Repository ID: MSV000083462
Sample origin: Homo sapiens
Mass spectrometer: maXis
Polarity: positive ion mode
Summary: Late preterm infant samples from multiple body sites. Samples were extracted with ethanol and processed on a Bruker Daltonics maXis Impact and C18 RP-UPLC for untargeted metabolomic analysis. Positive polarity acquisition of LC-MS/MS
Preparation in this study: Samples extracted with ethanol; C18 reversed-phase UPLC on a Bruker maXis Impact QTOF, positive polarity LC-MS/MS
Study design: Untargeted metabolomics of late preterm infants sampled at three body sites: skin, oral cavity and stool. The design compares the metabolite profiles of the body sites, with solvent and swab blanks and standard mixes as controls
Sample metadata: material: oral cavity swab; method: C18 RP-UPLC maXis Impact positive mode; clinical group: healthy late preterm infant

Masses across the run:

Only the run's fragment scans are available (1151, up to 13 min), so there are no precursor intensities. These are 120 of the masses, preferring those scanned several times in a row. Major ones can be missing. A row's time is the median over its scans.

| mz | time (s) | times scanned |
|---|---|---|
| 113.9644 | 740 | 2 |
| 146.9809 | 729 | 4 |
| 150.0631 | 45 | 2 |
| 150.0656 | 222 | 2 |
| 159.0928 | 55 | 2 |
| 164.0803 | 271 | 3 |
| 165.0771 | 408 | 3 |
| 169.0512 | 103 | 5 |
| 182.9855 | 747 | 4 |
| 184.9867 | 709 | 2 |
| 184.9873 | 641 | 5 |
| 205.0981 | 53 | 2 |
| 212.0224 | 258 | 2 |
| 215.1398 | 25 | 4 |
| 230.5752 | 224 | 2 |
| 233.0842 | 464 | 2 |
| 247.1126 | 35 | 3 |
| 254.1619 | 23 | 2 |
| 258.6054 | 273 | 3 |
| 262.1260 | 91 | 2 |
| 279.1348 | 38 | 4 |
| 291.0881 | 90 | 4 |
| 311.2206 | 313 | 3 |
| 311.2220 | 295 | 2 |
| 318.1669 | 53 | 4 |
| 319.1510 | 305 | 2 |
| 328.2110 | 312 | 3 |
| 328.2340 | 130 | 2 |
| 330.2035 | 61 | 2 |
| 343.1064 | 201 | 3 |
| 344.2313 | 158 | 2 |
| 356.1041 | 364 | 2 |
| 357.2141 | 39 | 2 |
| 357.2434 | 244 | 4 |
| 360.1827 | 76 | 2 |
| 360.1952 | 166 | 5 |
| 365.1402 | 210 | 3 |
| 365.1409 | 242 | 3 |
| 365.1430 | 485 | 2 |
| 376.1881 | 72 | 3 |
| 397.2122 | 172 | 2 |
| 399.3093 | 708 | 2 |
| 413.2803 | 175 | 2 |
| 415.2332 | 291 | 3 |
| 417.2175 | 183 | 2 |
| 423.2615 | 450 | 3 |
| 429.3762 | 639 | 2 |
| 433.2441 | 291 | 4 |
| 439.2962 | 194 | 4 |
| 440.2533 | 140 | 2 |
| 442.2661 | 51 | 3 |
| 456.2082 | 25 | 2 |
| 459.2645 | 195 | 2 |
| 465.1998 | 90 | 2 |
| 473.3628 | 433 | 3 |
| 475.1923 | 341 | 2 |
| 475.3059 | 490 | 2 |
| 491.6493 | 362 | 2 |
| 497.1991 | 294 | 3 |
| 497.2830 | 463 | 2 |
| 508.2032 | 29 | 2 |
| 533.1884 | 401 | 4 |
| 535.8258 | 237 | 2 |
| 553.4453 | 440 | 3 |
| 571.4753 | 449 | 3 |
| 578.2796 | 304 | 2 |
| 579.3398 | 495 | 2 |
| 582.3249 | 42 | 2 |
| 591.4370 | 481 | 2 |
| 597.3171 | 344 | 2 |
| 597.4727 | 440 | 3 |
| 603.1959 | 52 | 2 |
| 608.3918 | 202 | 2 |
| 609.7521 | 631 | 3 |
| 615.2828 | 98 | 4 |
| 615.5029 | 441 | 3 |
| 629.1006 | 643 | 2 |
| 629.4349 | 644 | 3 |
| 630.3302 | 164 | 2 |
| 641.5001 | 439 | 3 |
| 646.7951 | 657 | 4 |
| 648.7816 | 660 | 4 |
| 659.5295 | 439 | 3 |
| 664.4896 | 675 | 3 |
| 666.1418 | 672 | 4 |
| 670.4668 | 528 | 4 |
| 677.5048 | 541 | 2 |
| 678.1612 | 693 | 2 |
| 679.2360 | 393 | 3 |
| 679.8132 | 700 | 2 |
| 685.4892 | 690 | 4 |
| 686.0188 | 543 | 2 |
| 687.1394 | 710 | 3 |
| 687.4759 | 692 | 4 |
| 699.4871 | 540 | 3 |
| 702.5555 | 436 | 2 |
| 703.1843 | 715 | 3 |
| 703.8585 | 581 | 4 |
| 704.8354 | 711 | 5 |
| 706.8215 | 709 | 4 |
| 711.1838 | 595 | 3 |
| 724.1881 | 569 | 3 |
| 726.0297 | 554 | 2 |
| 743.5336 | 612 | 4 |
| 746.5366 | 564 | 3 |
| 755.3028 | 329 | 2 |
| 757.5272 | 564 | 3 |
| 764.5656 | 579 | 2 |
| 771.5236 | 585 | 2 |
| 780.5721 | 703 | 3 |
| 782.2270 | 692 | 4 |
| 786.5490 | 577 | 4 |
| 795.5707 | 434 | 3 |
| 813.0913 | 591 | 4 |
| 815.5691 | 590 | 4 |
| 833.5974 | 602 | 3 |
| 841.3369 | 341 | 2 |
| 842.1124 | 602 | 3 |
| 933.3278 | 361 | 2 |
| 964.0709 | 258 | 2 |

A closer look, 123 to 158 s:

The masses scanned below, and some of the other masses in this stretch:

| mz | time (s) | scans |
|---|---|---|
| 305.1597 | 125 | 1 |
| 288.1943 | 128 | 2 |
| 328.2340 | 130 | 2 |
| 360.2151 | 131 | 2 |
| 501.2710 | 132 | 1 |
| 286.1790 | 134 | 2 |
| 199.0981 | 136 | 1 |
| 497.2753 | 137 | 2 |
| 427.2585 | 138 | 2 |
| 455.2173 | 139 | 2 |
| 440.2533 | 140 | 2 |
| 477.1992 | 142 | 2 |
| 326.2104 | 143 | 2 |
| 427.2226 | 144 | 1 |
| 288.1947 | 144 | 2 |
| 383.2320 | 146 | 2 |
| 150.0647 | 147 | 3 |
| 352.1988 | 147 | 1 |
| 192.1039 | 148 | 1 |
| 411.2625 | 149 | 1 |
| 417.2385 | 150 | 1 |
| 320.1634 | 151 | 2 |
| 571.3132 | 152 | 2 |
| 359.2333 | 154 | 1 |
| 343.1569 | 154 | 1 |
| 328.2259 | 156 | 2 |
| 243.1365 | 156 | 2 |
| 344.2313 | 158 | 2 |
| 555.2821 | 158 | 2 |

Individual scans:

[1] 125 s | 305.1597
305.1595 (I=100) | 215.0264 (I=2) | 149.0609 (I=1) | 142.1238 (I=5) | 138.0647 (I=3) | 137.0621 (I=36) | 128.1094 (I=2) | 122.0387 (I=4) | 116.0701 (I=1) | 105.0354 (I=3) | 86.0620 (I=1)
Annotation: Likely Hexaethylene glycol, OCCOCCOCCOCCOCCOCCO (C12H26O7, [M+Na]+). This ion alone may not settle the call.
Fragment ions:
  305.1595 = C12H26NaO7+ (precursor)
  137.0621 = C8H9O2+
  105.0354 = C7H5O+

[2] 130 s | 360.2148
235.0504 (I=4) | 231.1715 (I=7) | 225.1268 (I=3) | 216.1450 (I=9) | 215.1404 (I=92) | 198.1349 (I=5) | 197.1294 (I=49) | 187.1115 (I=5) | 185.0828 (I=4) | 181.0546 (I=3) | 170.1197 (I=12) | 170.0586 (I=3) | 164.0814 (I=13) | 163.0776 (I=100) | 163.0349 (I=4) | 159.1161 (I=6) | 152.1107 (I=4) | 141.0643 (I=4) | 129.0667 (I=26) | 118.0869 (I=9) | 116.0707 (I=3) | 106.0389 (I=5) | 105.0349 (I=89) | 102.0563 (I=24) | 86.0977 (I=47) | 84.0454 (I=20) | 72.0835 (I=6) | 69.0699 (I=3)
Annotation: Ion C16H30N3O6+, likely [M+H]+ of C16H29N3O6; structure open.
Fragment ions:
  231.1715 = C11H23N2O3+
  215.1404 = C10H19N2O3+
  197.1294 = C10H17N2O2+
  170.1197 = C9H16NO2+
  163.0776 = C10H11O2+
  129.0667 = C5H9N2O2+
  118.0869 = C5H12NO2+
  105.0349 = C7H5O+
  102.0563 = C4H8NO2+
  86.0977 = C5H12N+
  84.0454 = C4H6NO+
Possible structures for C16H29N3O6 [M+H]+ (probability):
  0.11 Glu-Ile-Val, CCC(C)C(NC(=O)C(N)CCC(=O)O)C(=O)NC(C(=O)O)C(C)C
  0.08 Glu-Leu-Val, CC(C)CC(NC(=O)C(N)CCC(=O)O)C(=O)NC(C(=O)O)C(C)C
  0.81 other

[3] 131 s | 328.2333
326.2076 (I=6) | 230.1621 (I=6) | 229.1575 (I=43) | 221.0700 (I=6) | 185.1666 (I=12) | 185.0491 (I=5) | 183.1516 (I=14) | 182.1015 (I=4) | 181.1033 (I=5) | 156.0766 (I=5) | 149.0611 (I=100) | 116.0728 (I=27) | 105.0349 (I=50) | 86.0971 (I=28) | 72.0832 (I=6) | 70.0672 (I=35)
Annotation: By mass alone: 116.0728 C5H10NO2+, 86.0971 C5H12N+, 70.0672 C4H8N+. Often a marker: 86.0971 (leucine or isoleucine immonium), 70.0672 (proline immonium); isomers are possible. No confident formula. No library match.

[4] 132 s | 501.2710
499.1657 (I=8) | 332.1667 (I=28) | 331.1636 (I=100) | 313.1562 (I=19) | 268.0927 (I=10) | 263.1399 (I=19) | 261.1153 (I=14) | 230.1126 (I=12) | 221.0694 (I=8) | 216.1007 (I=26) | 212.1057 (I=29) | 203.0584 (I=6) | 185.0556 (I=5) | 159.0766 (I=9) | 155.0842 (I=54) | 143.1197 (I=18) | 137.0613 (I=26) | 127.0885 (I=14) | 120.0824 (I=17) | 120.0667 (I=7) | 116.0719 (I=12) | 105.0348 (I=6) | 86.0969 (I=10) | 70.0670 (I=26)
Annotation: Ion C21H37N6O8+, likely [M+H]+ of C21H36N6O8; structure open.
Fragment ions:
  331.1636 = C13H23N4O6+
  263.1399 = C14H19N2O3+
  212.1057 = C9H14N3O3+
  159.0766 = C6H11N2O3+
  155.0842 = C7H11N2O2+
  143.1197 = C7H15N2O+
  137.0613 = C8H9O2+
  127.0885 = C6H11N2O+
  120.0824 = C8H10N+
  120.0667 = C4H10NO3+
  116.0719 = C5H10NO2+
  105.0348 = C7H5O+
  86.0969 = C5H12N+
  70.0670 = C4H8N+

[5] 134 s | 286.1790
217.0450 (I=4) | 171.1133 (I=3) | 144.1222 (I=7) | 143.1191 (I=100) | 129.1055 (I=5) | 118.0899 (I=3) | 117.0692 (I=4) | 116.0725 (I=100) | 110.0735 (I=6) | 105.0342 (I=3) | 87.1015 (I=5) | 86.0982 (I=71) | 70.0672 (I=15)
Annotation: Ion C13H24N3O4+, likely [M+H]+ of C13H23N3O4; structure open. This scan alone may not settle the call.
Fragment ions:
  143.1191 = C7H15N2O+
  116.0725 = C5H10NO2+
  86.0982 = C5H12N+
  70.0672 = C4H8N+
Possible structures for C13H23N3O4 [M+H]+ (probability):
  0.29 Gly-Ile-Pro, CCC(C)C(NC(=O)CN)C(=O)N1CCCC1C(=O)O
  0.71 other

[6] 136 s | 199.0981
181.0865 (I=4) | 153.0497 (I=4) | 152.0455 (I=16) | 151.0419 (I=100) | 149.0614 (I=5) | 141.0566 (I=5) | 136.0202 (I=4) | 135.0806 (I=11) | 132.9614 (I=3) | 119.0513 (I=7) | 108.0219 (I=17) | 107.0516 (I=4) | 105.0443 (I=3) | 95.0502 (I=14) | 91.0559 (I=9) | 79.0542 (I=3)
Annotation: Ion C10H15O4+, likely [M+H]+ of C10H14O4; structure open. Much of the strong signal is not assigned to this ion.

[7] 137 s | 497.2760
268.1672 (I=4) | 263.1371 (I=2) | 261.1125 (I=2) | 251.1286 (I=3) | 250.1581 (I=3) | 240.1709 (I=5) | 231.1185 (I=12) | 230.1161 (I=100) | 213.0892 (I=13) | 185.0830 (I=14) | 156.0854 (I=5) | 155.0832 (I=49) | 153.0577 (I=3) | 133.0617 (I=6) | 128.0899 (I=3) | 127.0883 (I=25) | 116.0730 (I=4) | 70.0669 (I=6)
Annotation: Tentatively CCC(C)C(NC(=O)C1CCCN1C(=O)CN)C(=O)N1CCCC1C(=O)NC(CC(N)=O)C(=O)O or a related isomer (C22H36N6O7, [M+H]+). Likely class: Polypeptides.
Fragment ions:
  230.1161 = C9H16N3O4+
  155.0832 = C7H11N2O2+
  133.0617 = C4H9N2O3+
  127.0883 = C6H11N2O+
  70.0669 = C4H8N+

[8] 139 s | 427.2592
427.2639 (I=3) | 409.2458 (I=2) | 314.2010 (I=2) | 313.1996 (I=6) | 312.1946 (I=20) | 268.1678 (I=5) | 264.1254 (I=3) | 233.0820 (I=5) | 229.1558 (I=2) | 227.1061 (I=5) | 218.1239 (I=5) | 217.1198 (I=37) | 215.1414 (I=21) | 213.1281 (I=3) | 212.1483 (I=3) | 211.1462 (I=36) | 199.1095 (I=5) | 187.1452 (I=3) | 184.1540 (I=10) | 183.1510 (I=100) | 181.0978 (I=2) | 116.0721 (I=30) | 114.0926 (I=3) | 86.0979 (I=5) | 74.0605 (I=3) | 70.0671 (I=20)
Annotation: Ion C20H35N4O6+, likely [M+H]+ of C20H34N4O6; structure open.
Fragment ions:
  312.1946 = C15H26N3O4+
  268.1678 = C13H22N3O3+
  217.1198 = C9H17N2O4+
  215.1414 = C10H19N2O3+
  211.1462 = C11H19N2O2+
  199.1095 = C9H15N2O3+
  183.1510 = C10H19N2O+
  116.0721 = C5H10NO2+
  86.0979 = C5H12N+
  70.0671 = C4H8N+

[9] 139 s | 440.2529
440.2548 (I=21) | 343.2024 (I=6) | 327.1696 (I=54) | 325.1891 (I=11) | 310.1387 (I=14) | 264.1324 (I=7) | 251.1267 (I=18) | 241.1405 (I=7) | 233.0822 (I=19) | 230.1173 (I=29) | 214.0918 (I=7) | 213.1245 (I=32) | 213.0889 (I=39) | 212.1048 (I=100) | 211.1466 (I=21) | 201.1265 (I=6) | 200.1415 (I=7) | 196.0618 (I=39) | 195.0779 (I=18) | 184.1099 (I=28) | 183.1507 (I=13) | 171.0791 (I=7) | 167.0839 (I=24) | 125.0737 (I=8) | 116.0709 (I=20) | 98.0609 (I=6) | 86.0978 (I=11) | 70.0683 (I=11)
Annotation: Ion C20H34N5O6+, likely [M+H]+ of C20H33N5O6; structure open.
Fragment ions:
  440.2548 = C20H34N5O6+ (precursor)
  325.1891 = C15H25N4O4+
  310.1387 = C14H20N3O5+
  264.1324 = C8H18N5O5+
  251.1267 = C9H19N2O6+
  241.1405 = C8H21N2O6+
  213.1245 = C10H17N2O3+
  213.0889 = C9H13N2O4+
  212.1048 = C9H14N3O3+
  211.1466 = C11H19N2O2+
  201.1265 = C9H17N2O3+
  200.1415 = C9H18N3O2+
  195.0779 = C9H11N2O3+
  184.1099 = C8H14N3O2+
  183.1507 = C10H19N2O+
  171.0791 = C7H11N2O3+
  167.0839 = C8H11N2O2+
  116.0709 = C5H10NO2+
  98.0609 = C5H8NO+
  86.0978 = C5H12N+
Possible structures for C20H33N5O6 [M+H]+ (probability):
  0.06 CCC(C)C(N)C(=O)N1CCCC1C(=O)NC(CC(N)=O)C(=O)N1CCCC1C(=O)O (in silico)
  0.06 CC(C)CC(N)C(=O)N1CCCC1C(=O)NC(CC(N)=O)C(=O)N1CCCC1C(=O)O (in silico)
  0.88 other

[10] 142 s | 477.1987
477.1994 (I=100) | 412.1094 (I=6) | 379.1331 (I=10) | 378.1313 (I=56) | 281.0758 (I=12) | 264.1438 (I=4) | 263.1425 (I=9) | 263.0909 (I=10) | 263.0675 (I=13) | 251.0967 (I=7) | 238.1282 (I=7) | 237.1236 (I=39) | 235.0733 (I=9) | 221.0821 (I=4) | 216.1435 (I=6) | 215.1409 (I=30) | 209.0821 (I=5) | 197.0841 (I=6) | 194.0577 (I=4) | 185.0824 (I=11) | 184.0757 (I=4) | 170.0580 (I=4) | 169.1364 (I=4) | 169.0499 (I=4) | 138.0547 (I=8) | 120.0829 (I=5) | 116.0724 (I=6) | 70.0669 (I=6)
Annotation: Ion C20H30N4NaO8+, likely [M+Na]+ of C20H30N4O8; structure open. Likely class: Polypeptides.
Fragment ions:
  477.1994 = C20H30N4NaO8+ (precursor)
  169.1364 = C9H17N2O+
  120.0829 = C8H10N+
  116.0724 = C5H10NO2+
  70.0669 = C4H8N+
Possible structures for C20H30N4O8 [M+Na]+ (probability):
  0.23 CC(C)C(NC(=O)C1CCCN1C(=O)C(CCC(=O)O)NC(=O)C1CCC(=O)N1)C(=O)O (in silico)
  0.77 other

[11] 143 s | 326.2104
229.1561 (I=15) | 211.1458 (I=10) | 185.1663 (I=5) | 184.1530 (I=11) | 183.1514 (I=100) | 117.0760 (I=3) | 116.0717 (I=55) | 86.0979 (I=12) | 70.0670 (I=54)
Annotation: Ion C16H28N3O4+, likely [M+H]+ of C16H27N3O4; structure open.
Fragment ions:
  229.1561 = C11H21N2O3+ (C5H7NO lost)
  211.1458 = C11H19N2O2+
  185.1663 = C10H21N2O+
  183.1514 = C10H19N2O+
  116.0717 = C5H10NO2+
  86.0979 = C5H12N+
  70.0670 = C4H8N+
Possible structures for C16H27N3O4 [M+H]+ (probability):
  0.21 Pro-Leu-Pro, CC(C)CC(NC(=O)C1CCCN1)C(=O)N1CCCC1C(=O)O
  0.18 Pro-Ile-Pro, CCC(C)C(NC(=O)C1CCCN1)C(=O)N1CCCC1C(=O)O
  0.61 other

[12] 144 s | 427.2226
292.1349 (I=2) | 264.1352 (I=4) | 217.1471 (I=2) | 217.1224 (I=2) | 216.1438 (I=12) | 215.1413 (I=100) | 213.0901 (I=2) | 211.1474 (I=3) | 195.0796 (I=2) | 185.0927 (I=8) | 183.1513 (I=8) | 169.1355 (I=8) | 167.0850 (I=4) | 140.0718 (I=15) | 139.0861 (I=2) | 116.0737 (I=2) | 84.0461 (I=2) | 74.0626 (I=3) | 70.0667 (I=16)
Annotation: Ion C19H31N4O7+, likely [M+H]+ of C19H30N4O7; structure open.
Fragment ions:
  264.1352 = C13H18N3O3+
  215.1413 = C10H19N2O3+
  185.0927 = C8H13N2O3+
  183.1513 = C10H19N2O+
  169.1355 = C9H17N2O+
  167.0850 = C13H11+
  140.0718 = C7H10NO2+
  70.0667 = C4H8N+

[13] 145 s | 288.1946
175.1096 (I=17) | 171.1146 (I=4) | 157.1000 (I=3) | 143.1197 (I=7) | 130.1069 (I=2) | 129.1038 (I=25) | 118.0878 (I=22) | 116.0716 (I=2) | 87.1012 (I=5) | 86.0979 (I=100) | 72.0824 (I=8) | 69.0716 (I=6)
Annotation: Tentatively Ile-Gly-Val, CCC(C)C(N)C(=O)NCC(=O)NC(C(=O)O)C(C)C or a related isomer (C13H25N3O4, [M+H]+).
Fragment ions:
  175.1096 = C7H15N2O3+
  143.1197 = C7H15N2O+
  129.1038 = C6H13N2O+
  118.0878 = C5H12NO2+
  86.0979 = C5H12N+
  72.0824 = C4H10N+
  69.0716 = C5H9+

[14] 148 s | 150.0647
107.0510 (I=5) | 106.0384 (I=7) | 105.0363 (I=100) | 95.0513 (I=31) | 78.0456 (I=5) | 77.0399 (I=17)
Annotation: No confident formula. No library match.

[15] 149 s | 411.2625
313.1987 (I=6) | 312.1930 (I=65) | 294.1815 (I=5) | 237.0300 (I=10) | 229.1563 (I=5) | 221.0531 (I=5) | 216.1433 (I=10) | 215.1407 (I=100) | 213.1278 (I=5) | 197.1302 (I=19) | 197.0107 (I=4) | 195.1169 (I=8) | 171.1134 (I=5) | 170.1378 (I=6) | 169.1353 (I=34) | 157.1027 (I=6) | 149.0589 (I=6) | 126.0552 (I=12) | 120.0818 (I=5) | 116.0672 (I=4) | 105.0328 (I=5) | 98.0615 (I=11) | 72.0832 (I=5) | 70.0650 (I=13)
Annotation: Ion C20H35N4O5+, likely [M+H]+ of C20H34N4O5; structure open.
Fragment ions:
  312.1930 = C15H26N3O4+ (C5H9NO lost)
  294.1815 = C15H24N3O3+
  229.1563 = C11H21N2O3+
  215.1407 = C10H19N2O3+
  213.1278 = C15H17O+
  197.1302 = C10H17N2O2+
  195.1169 = C15H15+
  171.1134 = C8H15N2O2+
  169.1353 = C9H17N2O+
  157.1027 = C12H13+
  126.0552 = C6H8NO2+
  120.0818 = C8H10N+
  98.0615 = C5H8NO+
  70.0650 = C4H8N+
Possible structures for C20H34N4O5 [M+H]+ (probability):
  0.22 CC(C)C(N)C(=O)N1CCCC1C(=O)N1CCCC1C(=O)NC(C(=O)O)C(C)C (in silico)
  0.78 other

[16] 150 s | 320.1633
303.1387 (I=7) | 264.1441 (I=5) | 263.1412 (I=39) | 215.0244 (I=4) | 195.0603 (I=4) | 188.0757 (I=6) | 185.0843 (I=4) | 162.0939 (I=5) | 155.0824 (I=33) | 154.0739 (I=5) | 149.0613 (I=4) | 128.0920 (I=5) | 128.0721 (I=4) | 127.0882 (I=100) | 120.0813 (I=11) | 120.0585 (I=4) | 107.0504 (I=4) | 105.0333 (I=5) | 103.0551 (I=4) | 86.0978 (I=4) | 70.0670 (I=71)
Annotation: [M+H]+ of C16H21N3O4; probably Gly-Pro-Phe, NCC(=O)N1CCCC1C(=O)NC(Cc1ccccc1)C(=O)O or a near isomer.
Fragment ions:
  303.1387 = C16H19N2O4+ (NH3 lost)
  263.1412 = C14H19N2O3+ (C2H3NO lost)
  162.0939 = C10H12NO+
  155.0824 = C7H11N2O2+
  128.0721 = C6H10NO2+
  127.0882 = C6H11N2O+
  120.0813 = C8H10N+
  107.0504 = C7H7O+
  105.0333 = C7H5O+
  70.0670 = C4H8N+

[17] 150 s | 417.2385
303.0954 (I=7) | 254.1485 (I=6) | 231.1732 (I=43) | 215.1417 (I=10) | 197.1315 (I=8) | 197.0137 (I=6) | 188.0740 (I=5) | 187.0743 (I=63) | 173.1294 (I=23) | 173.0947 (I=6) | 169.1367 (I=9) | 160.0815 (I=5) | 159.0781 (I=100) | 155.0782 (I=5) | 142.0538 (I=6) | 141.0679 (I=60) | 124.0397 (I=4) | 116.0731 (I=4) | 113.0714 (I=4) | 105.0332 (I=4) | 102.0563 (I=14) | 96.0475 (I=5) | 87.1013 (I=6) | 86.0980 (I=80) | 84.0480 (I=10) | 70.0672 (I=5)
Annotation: Ion C18H33N4O7+, likely [M+H]+ of C18H32N4O7; structure open.
Fragment ions:
  303.0954 = C10H15N4O7+
  231.1732 = C11H23N2O3+
  215.1417 = C10H19N2O3+
  197.1315 = C10H17N2O2+
  187.0743 = C7H11N2O4+
  173.1294 = C8H17N2O2+
  173.0947 = C7H13N2O3+
  159.0781 = C6H11N2O3+
  141.0679 = C6H9N2O2+
  124.0397 = C6H6NO2+
  113.0714 = C5H9N2O+
  105.0332 = C7H5O+
  102.0563 = C4H8NO2+
  86.0980 = C5H12N+
  70.0672 = C4H8N+

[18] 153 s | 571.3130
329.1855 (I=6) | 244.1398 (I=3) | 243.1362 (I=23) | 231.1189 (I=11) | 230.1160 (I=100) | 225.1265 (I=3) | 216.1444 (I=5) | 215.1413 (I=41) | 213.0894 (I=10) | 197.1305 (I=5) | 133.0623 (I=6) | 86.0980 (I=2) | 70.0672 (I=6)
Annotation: Ion C25H43N6O9+, likely [M+H]+ of C25H42N6O9; structure open.
Fragment ions:
  230.1160 = C9H16N3O4+
  215.1413 = C10H19N2O3+
  197.1305 = C10H17N2O2+
  133.0623 = C4H9N2O3+
  70.0672 = C4H8N+
Possible structures for C25H42N6O9 [M+H]+ (probability):
  0.49 CCC(C)C(NC(=O)C(N)CCC(=O)O)C(=O)NC(C(=O)N1CCCC1C(=O)NC(CC(N)=O)C(=O)O)C(C)C
  0.51 other

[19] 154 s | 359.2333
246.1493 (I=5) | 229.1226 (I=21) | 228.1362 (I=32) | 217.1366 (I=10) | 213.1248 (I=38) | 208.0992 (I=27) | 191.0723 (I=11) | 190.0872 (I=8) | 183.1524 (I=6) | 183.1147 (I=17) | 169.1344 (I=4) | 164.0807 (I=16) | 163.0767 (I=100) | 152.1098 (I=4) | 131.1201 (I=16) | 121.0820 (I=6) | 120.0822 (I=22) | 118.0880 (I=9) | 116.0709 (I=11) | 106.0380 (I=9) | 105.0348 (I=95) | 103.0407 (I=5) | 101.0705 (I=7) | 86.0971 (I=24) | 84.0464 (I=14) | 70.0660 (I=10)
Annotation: By mass alone: 131.1201 C6H15N2O+, 120.0822 C8H10N+, 118.0880 C5H12NO2+, 116.0709 C5H10NO2+, 101.0705 C4H9N2O+, 86.0971 C5H12N+, 84.0464 C4H6NO+, 70.0660 C4H8N+. Often a marker: 120.0822 (phenylalanine immonium), 86.0971 (leucine or isoleucine immonium); isomers are possible. Formula candidates: C21H31N2O3+, score 0.35. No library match.

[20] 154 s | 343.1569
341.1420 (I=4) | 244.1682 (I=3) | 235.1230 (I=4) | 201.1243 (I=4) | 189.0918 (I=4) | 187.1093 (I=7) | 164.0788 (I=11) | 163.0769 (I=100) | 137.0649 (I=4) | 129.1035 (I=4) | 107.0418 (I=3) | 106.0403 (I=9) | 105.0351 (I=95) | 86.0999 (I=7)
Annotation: Tentatively Di(propylene glycol) dibenzoate, CC(COCC(C)OC(=O)c1ccccc1)OC(=O)c1ccccc1 (C20H22O5, [M+H]+).
Fragment ions:
  163.0769 = C10H11O2+
  105.0351 = C7H5O+
Possible structures for C20H22O5 [M+H]+ (probability):
  0.60 Di(propylene glycol) dibenzoate, CC(COCC(C)OC(=O)c1ccccc1)OC(=O)c1ccccc1
  0.11 2-(2-benzoyloxypropoxy)propyl benzoate, CC(COC(=O)c1ccccc1)OCC(C)OC(=O)c1ccccc1
  0.10 3-(3-benzoyloxypropoxy)propyl benzoate, O=C(OCCCOCCCOC(=O)c1ccccc1)c1ccccc1
  0.09 2-(1-benzoyloxypropan-2-yloxy)propyl benzoate, CC(COC(=O)c1ccccc1)OC(C)COC(=O)c1ccccc1
  0.10 other

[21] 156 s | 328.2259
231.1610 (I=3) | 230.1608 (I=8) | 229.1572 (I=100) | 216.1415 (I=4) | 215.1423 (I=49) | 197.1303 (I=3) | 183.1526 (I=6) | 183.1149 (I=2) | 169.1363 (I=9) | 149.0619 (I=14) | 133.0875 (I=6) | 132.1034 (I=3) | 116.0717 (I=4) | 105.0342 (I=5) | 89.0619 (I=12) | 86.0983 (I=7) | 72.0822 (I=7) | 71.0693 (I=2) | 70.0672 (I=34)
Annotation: Ion C16H30N3O4+, likely [M+H]+ of C16H29N3O4; structure open.
Fragment ions:
  229.1572 = C11H21N2O3+ (C5H9NO lost)
  169.1363 = C9H17N2O+
  149.0619 = C9H9O2+
  116.0717 = C5H10NO2+
  105.0342 = C7H5O+
  86.0983 = C5H12N+
  72.0822 = C4H10N+
  70.0672 = C4H8N+
Possible structures for C16H29N3O4 [M+H]+ (probability):
  0.18 Diprotin B, CC(C)CC(NC(=O)C1CCCN1C(=O)C(N)C(C)C)C(=O)O
  0.12 CCC(C)C(NC(=O)C1CCCN1C(=O)C(N)C(C)C)C(=O)O
  0.11 Ile-Pro-Val, CCC(C)C(N)C(=O)N1CCCC1C(=O)NC(C(=O)O)C(C)C
  0.04 Leu-Pro-Val, CC(C)CC(N)C(=O)N1CCCC1C(=O)NC(C(=O)O)C(C)C
  0.55 other

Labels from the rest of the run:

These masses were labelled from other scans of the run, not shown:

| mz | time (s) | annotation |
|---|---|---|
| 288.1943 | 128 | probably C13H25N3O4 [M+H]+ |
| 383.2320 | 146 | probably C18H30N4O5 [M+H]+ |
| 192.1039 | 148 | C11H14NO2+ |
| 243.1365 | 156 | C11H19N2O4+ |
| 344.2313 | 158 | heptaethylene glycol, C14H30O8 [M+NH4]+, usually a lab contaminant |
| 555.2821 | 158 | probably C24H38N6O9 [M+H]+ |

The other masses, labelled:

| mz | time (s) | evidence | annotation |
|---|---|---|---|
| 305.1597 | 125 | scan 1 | likely Hexaethylene glycol, C12H26O7 [M+Na]+, usually a lab contaminant |
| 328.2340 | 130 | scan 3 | no label |
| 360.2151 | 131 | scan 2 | probably C16H29N3O6 [M+H]+ |
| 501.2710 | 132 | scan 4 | probably C21H36N6O8 [M+H]+ |
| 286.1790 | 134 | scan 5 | probably C13H23N3O4 [M+H]+ |
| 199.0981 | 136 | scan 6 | probably C10H14O4 [M+H]+ (the spectrum may be mixed) |
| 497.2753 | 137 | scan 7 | tentatively CCC(C)C(NC(=O)C1CCCN1C(=O)CN)C(=O)N1CCCC1C(=O)NC(CC(N)=O)C(=O)O or an isomer, C22H36N6O7 [M+H]+ |
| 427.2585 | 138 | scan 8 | probably C20H34N4O6 [M+H]+ |
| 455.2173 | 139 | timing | probably [M+H]+ of the molecule that gives 477.1992 (C20H30N4O8) |
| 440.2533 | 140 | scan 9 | probably C20H33N5O6 [M+H]+ |
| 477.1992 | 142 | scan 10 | probably C20H30N4O8 [M+Na]+ |
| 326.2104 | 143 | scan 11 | probably C16H27N3O4 [M+H]+ |
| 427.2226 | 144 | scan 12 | probably C19H30N4O7 [M+H]+ |
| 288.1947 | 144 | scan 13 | tentatively Ile-Gly-Val or an isomer, C13H25N3O4 [M+H]+ |
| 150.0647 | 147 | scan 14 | no label |
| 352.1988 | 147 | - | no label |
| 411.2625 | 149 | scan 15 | probably C20H34N4O5 [M+H]+ |
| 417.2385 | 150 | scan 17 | probably C18H32N4O7 [M+H]+ |
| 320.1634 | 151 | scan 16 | likely Gly-Pro-Phe or an isomer, C16H21N3O4 [M+H]+ |
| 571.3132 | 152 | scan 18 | probably C25H42N6O9 [M+H]+ |
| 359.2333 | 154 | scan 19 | no label |
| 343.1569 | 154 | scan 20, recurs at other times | tentatively Di(propylene glycol) dibenzoate, C20H22O5 [M+H]+, usually a lab contaminant (perhaps background, or a peak's tail) |
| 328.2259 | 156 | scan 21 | probably C16H29N3O4 [M+H]+ |

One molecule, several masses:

- At 142 s, 2 masses probably come from one molecule, C20H30N4O8: 477.1992 [M+Na]+ and 455.2173 [M+H]+.